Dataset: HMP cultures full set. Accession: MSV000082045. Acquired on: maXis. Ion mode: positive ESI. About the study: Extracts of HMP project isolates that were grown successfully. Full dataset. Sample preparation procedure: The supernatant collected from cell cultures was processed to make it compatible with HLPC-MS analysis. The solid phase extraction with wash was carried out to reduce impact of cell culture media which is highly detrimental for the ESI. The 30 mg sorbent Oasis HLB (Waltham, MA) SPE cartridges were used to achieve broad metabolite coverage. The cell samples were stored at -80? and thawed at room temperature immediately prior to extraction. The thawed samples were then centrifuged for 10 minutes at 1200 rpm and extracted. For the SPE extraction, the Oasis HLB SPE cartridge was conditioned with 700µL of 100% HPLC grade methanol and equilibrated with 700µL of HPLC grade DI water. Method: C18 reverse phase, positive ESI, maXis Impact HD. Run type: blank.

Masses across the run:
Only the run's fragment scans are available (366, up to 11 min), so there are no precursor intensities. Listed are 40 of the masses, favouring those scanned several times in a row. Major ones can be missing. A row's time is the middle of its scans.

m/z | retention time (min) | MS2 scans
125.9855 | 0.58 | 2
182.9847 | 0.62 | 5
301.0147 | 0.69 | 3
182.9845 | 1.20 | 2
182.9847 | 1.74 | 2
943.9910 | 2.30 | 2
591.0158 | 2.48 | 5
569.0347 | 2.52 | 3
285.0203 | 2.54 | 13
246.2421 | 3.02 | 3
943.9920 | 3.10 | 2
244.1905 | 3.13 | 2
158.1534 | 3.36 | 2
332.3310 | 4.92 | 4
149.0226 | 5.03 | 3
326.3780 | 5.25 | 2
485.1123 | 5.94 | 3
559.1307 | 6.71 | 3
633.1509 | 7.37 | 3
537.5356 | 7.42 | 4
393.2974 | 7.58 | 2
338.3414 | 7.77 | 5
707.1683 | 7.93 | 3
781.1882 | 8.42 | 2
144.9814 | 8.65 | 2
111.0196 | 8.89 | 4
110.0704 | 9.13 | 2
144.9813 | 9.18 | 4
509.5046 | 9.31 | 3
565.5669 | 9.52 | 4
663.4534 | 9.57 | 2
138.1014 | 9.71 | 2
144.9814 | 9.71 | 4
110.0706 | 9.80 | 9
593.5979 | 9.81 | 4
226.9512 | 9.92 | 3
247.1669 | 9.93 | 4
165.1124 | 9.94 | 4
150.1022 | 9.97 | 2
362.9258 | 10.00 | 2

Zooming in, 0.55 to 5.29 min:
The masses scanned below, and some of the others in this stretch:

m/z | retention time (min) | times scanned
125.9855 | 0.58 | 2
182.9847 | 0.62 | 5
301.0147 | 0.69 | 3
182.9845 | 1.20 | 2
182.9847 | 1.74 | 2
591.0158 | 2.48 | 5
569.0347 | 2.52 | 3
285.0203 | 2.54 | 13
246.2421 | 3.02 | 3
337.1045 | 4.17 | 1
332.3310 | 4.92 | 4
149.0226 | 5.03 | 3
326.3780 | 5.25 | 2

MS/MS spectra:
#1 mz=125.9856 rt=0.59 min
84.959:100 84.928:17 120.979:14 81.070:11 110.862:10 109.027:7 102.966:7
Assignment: Likely calcium adduct ion: CaC3H4NO2+. Estimated probability 0.65.

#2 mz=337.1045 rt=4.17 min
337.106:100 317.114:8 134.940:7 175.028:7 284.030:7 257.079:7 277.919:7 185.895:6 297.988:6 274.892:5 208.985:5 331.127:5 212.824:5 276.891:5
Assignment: Ion formula C18H18NaO5+; adduct and structure open. This ion alone may not settle the call.

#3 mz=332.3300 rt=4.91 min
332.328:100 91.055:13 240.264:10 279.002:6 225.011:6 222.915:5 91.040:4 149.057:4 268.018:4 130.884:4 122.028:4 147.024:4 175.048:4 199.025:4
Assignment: Tentatively Benzyl-dimethyl-tetradecylammonium, CCCCCCCCCCCCCC[N+](C)(C)Cc1ccccc1 or a related isomer (C23H42N, [M]+).

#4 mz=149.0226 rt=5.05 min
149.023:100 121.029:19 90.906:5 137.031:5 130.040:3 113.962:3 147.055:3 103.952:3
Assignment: Tentative composition C8H5O3+.

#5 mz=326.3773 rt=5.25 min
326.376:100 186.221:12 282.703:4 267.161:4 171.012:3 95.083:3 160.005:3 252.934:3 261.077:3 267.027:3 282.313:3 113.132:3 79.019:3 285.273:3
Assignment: Tentatively Didecyl-dimethylammonium, CCCCCCCCCC[N+](C)(C)CCCCCCCCCC or a related isomer (C22H48N, [M]+).

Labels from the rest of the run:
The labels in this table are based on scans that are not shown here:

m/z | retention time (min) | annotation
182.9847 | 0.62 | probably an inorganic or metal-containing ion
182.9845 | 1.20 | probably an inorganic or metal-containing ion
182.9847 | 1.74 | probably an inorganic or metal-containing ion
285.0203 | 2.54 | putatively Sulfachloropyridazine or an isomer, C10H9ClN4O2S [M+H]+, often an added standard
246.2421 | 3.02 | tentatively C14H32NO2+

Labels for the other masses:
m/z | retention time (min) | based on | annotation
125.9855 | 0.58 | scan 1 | probably a calcium adduct ion
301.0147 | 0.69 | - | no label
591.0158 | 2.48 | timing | probably [2M+Na]+ of the molecule that gives 285.0203 (putatively Sulfachloropyridazine or an isomer), often an added standard
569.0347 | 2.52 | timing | probably [2M+H]+ of the molecule that gives 285.0203 (putatively Sulfachloropyridazine or an isomer), often an added standard
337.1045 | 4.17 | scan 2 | probably C18H18NaO5+
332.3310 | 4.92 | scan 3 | tentatively Benzyl-dimethyl-tetradecylammonium or an isomer, C23H42N [M]+, usually a lab contaminant
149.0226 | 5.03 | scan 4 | tentatively C8H5O3+
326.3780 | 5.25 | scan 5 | tentatively Didecyl-dimethylammonium or an isomer, C22H48N [M]+, usually a lab contaminant

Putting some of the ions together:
- At 2.54 min, 3 masses probably come from one molecule, putatively Sulfachloropyridazine or an isomer (C10H9ClN4O2S), often an added standard: 285.0203 [M+H]+, 569.0347 [2M+H]+ and 591.0158 [2M+Na]+.